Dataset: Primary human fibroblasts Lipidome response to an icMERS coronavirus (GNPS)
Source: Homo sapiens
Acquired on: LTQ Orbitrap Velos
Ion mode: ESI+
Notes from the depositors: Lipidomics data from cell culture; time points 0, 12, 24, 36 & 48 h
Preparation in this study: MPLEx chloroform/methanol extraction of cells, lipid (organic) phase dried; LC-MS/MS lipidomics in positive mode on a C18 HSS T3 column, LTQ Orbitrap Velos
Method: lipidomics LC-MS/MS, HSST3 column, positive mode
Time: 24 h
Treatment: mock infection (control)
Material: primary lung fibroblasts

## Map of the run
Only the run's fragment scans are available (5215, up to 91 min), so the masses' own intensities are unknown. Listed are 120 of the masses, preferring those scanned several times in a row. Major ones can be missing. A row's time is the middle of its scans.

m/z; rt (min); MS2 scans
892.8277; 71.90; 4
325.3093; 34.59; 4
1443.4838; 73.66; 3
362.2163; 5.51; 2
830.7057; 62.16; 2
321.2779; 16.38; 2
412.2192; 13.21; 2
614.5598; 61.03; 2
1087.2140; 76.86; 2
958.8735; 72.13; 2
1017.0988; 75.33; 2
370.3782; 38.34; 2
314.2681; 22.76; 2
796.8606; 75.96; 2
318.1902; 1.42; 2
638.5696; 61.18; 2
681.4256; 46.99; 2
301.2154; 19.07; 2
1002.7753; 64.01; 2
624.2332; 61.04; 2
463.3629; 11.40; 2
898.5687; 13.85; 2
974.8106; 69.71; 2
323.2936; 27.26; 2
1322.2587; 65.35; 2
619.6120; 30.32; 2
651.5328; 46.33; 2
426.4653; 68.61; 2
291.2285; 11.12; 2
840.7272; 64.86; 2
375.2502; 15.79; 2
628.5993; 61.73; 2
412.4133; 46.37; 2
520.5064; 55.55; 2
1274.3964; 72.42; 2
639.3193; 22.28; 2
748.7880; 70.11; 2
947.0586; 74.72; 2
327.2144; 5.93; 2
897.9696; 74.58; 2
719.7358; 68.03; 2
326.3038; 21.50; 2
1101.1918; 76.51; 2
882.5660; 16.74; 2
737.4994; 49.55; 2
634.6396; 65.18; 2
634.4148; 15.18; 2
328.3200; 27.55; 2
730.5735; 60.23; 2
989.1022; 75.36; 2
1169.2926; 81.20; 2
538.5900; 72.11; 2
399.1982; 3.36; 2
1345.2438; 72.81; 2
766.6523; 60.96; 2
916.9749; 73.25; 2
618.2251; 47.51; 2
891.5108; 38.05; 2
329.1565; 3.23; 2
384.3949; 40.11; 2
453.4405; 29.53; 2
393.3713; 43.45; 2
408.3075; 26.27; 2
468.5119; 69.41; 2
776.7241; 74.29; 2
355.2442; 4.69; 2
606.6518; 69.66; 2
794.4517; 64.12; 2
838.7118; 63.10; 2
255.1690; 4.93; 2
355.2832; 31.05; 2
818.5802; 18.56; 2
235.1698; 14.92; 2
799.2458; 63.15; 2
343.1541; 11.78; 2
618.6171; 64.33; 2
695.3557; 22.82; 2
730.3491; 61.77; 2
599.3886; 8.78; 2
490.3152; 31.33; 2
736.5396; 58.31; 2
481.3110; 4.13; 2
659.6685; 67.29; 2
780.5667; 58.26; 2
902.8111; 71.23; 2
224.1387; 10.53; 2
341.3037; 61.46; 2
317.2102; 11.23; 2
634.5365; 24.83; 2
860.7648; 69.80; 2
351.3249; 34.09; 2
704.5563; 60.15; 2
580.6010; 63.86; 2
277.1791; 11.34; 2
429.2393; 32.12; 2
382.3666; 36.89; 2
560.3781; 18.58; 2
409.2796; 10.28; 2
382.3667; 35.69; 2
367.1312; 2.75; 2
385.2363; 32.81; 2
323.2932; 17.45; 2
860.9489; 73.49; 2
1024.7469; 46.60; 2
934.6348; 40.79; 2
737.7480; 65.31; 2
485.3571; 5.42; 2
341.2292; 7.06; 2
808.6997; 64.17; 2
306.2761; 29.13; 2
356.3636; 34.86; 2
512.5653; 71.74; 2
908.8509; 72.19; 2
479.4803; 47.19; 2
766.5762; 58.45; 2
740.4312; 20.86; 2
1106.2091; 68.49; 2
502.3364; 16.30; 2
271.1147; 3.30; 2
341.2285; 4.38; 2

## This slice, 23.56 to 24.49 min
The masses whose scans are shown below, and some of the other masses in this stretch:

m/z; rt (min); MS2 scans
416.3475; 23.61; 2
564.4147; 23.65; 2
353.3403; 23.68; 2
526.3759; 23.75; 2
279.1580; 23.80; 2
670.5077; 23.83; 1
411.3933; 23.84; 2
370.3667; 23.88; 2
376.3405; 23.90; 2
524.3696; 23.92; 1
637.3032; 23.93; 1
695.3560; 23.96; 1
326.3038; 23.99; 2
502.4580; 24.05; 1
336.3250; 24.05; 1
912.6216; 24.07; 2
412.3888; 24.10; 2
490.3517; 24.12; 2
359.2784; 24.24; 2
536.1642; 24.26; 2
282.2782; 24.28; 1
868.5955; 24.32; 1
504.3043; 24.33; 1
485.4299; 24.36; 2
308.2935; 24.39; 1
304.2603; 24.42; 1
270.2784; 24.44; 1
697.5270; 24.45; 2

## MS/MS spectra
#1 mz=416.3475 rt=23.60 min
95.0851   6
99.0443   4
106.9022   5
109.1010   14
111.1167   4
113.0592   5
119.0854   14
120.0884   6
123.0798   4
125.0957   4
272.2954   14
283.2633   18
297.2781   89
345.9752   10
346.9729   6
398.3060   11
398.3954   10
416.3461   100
Low-mass fragments fit 119.0854 C9H11+, 109.1010 C8H13+, 95.0851 C7H11+. Tentative formulas, best first: C22H46N3O4+ 0.10. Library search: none.

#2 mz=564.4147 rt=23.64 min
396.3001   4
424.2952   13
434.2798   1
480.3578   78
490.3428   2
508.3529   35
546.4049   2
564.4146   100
Best ion formula, uncertain: C35H54N3O3+. Estimated probability 0.52.
Peak assignments: 396.3001 C25H38N3O+; 424.2952 C26H38N3O2+; 480.3578 C30H46N3O2+ loss of C5H8O; 508.3529 C31H46N3O3+ loss of C4H8; 564.4146 precursor

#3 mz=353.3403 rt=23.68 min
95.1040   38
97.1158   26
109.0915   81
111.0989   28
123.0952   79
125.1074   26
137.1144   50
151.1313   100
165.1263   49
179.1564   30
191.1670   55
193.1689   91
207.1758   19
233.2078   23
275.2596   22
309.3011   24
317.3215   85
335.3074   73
Composition C23H45O2+; not identified further. This scan alone may not settle the call. Much of the strong signal is not assigned to this ion.

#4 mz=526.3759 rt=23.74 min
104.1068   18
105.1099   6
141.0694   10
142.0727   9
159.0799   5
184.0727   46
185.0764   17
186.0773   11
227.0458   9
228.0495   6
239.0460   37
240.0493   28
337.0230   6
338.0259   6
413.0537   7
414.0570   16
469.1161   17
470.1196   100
Best ion formula, uncertain: C26H55NO7P+. What was isolated is the M+2 isotope of that ion.

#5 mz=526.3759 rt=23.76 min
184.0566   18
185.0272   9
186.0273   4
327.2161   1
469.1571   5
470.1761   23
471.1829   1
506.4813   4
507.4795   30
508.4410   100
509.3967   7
Best ion formula, uncertain: C26H55NO7P+. What was isolated is the M+2 isotope of that ion.

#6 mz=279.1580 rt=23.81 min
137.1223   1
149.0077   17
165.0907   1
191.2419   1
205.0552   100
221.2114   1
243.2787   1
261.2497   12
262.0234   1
Composition C16H23O4+; not identified further. This scan alone may not settle the call. Much of the strong signal is not assigned to this ion.

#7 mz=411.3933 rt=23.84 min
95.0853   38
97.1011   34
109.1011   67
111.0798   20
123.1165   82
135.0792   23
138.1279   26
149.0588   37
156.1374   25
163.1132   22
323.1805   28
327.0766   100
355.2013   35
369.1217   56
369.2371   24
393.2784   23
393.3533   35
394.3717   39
Composition C25H51N2O2+; not identified further. Another ion of the same compound would help confirm this.

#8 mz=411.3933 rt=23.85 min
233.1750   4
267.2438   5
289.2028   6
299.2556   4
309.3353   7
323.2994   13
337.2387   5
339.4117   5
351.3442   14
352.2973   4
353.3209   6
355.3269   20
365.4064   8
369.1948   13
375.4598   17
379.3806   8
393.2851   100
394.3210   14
Composition C25H51N2O2+; not identified further. Another ion of the same compound would help confirm this. Much of the strong signal is not assigned to this ion.

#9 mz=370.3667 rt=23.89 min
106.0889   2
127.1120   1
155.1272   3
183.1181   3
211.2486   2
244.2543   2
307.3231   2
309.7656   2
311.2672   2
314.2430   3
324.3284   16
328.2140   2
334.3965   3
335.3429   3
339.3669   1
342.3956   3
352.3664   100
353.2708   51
Best ion formula, uncertain: C23H48NO2+. Much of the strong signal is not assigned to this ion.

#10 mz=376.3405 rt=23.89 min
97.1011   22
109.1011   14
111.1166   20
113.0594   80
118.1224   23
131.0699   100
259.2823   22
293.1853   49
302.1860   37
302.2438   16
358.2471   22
Best ion formula, uncertain: C21H46NO4+. Estimated probability 0.66.
Peak assignments: 97.1011 C7H13+; 109.1011 C8H13+; 111.1166 C8H15+; 113.0594 C6H9O2+; 131.0699 C6H11O3+

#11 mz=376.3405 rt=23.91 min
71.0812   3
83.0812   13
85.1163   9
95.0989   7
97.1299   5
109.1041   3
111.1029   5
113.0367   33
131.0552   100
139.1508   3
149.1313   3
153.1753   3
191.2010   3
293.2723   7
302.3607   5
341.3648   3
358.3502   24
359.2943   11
Best ion formula, uncertain: C21H46NO4+. This scan alone may not settle the call. Much of the strong signal is not assigned to this ion.

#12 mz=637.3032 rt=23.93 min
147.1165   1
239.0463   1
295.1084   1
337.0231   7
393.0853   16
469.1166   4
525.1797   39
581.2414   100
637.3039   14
Losses from the precursor: C4H8 to 581.2414. Tentative formulas, best first: C27H50NaO15+ 0.37. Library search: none.

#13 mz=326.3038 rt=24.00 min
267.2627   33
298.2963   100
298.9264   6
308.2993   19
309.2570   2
Best ion formula, uncertain: C20H40NO2+. Much of the strong signal is not assigned to this ion.

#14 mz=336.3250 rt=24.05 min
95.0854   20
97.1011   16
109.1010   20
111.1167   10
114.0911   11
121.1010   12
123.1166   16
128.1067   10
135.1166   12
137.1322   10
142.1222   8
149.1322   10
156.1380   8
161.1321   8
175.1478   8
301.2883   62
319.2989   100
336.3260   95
Tentatively the lipid FA 22:2 amide (C22H41NO, [M+H]+). Estimated probability 0.81.
Peak assignments: 95.0854 C7H11+; 97.1011 C7H13+; 109.1010 C8H13+; 111.1167 C8H15+; 114.0911 C6H12NO+; 121.1010 C9H13+; 123.1166 C9H15+; 128.1067 C7H14NO+; 135.1166 C10H15+; 137.1322 C10H17+; 142.1222 C8H16NO+; 149.1322 C11H17+; 156.1380 C9H18NO+; 161.1321 C12H17+; 175.1478 C13H19+; 301.2883 C22H37+ loss of H2O + NH3; 319.2989 C22H39O+ loss of NH3; 336.3260 precursor

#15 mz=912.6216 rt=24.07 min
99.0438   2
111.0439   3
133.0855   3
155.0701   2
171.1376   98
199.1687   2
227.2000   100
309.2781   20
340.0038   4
Best ion formula, uncertain: C46H90NO16+. Estimated probability 0.57.
Peak assignments: 171.1376 C10H19O2+; 227.2000 C14H27O2+; 309.2781 C20H37O2+

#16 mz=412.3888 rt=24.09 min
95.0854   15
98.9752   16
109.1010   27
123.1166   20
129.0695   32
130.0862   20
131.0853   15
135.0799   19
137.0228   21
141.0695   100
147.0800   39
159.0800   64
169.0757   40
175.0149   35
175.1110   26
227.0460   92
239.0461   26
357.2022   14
Low-mass fragments fit 141.0695 C11H9+, 131.0853 C10H11+, 130.0862 C6H12NO2+, 129.0695 C10H9+, 123.1166 C9H15+, 109.1010 C8H13+, 95.0854 C7H11+. Formula: undetermined. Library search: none.

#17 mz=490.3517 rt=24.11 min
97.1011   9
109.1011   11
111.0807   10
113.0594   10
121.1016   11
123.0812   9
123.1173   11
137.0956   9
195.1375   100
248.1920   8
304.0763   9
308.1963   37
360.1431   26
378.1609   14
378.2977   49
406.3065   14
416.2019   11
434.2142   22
Best ion formula, uncertain: C29H48NO5+. Estimated probability 0.80.
Peak assignments: 97.1011 C7H13+; 109.1011 C8H13+; 111.0807 C7H11O+; 113.0594 C6H9O2+; 121.1016 C9H13+; 123.1173 C9H15+; 137.0956 C9H13O+; 195.1375 C12H19O2+; 308.1963 C18H28O4+•; 378.2977 C23H40NO3+; 406.3065 C25H42O4+•

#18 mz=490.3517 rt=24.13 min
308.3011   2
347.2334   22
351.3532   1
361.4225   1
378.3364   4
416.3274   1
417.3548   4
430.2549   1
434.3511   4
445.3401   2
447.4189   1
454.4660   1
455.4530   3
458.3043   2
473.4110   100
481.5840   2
Best ion formula, uncertain: C29H48NO5+. This scan alone may not settle the call. Much of the strong signal is not assigned to this ion.

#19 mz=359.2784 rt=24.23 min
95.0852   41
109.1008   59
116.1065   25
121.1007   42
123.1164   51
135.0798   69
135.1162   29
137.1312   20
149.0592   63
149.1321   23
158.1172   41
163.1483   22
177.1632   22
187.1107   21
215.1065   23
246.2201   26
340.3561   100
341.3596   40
Best ion formula, uncertain: C20H39O5+. The call may need more than this one scan. Estimated probability 0.58.
Peak assignments: 95.0852 C7H11+; 109.1008 C8H13+; 121.1007 C9H13+; 123.1164 C9H15+; 135.0798 C9H11O+; 135.1162 C10H15+; 137.1312 C10H17+; 149.0592 C9H9O2+; 149.1321 C11H17+; 163.1483 C12H19+; 177.1632 C13H21+; 187.1107 C13H15O+

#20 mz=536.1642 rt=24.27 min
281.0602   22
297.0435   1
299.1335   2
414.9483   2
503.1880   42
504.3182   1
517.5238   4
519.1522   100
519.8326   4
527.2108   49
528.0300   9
Likely siloxane background ion. This scan alone may not settle the call. Estimated probability 0.93.

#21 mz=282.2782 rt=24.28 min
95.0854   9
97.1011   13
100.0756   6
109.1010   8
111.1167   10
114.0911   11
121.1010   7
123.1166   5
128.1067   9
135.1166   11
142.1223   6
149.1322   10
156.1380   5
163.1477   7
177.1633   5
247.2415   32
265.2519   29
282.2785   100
Tentatively the lipid FA 18:1 amide (C18H35NO, [M+H]+). Estimated probability 0.61.
Peak assignments: 95.0854 C7H11+; 97.1011 C7H13+; 100.0756 C5H10NO+; 109.1010 C8H13+; 111.1167 C8H15+; 114.0911 C6H12NO+; 121.1010 C9H13+; 123.1166 C9H15+; 128.1067 C7H14NO+; 135.1166 C10H15+; 142.1223 C8H16NO+; 149.1322 C11H17+; 156.1380 C9H18NO+; 247.2415 C18H31+ loss of H2O + NH3; 265.2519 C18H33O+ loss of NH3; 282.2785 precursor

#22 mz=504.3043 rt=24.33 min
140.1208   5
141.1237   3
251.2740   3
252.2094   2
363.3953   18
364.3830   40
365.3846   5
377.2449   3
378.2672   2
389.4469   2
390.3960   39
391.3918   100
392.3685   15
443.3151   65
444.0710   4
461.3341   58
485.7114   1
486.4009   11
Composition C23H48NNaO7P+; not identified further. This scan alone may not settle the call.

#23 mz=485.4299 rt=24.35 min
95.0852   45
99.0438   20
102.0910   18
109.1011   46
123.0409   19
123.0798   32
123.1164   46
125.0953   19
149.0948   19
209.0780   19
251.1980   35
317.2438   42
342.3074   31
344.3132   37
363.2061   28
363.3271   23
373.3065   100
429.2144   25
Low-mass fragments fit 123.1164 C9H15+, 109.1011 C8H13+, 99.0438 C5H7O2+, 95.0852 C7H11+. Tentative formulas, best first: C28H57N2O4+ 0.18. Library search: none.

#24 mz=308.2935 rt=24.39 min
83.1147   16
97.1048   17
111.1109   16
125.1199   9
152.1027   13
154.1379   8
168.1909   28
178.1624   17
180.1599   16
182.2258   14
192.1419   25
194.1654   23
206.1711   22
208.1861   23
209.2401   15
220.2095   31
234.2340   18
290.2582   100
Best ion formula, uncertain: C20H38NO+. Much of the strong signal is not assigned to this ion.

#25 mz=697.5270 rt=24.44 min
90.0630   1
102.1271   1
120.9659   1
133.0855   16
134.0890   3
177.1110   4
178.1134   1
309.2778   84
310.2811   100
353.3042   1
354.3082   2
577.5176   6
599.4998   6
Best ion formula, uncertain: C36H74NO11+. What was isolated is the M+1 isotope of that ion.

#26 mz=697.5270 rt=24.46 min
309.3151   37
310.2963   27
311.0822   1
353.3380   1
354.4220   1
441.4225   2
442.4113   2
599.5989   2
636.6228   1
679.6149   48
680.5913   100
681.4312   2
Best ion formula, uncertain: C36H74NO11+. What was isolated is the M+1 isotope of that ion.

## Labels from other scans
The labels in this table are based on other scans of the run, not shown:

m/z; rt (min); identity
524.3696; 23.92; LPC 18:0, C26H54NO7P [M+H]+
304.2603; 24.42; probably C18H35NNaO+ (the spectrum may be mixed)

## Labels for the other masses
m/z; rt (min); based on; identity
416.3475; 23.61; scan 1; unknown
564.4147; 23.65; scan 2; tentatively C35H54N3O3+
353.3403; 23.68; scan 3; probably C23H45O2+ (the spectrum may be mixed)
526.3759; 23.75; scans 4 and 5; perhaps an isotope peak of C26H55NO7P+
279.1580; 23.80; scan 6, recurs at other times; probably C16H23O4+ (the spectrum may be mixed) (perhaps background, or a peak's tail)
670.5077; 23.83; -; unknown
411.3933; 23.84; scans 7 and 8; probably C25H51N2O2+
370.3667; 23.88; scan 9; tentatively C23H48NO2+ (the spectrum may be mixed)
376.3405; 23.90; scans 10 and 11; tentatively C21H46NO4+
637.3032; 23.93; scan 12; unknown
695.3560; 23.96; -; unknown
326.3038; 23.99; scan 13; tentatively C20H40NO2+ (the spectrum may be mixed)
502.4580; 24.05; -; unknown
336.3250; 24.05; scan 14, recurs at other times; tentatively FA 22:2 amide, C22H41NO [M+H]+, usually a lab contaminant (perhaps background, or a peak's tail)
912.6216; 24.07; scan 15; tentatively C46H90NO16+
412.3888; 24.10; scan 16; unknown
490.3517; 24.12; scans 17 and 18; tentatively C29H48NO5+
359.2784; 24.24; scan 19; tentatively C20H39O5+
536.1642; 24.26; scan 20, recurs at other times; probably a siloxane background ion (perhaps background, or a peak's tail)
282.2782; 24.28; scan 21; tentatively FA 18:1 amide, C18H35NO [M+H]+, usually a lab contaminant
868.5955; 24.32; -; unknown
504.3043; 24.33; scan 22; probably C23H48NNaO7P+
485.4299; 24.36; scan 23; unknown
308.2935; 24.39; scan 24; tentatively C20H38NO+ (the spectrum may be mixed)
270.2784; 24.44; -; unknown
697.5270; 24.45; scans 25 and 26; perhaps an isotope peak of C36H74NO11+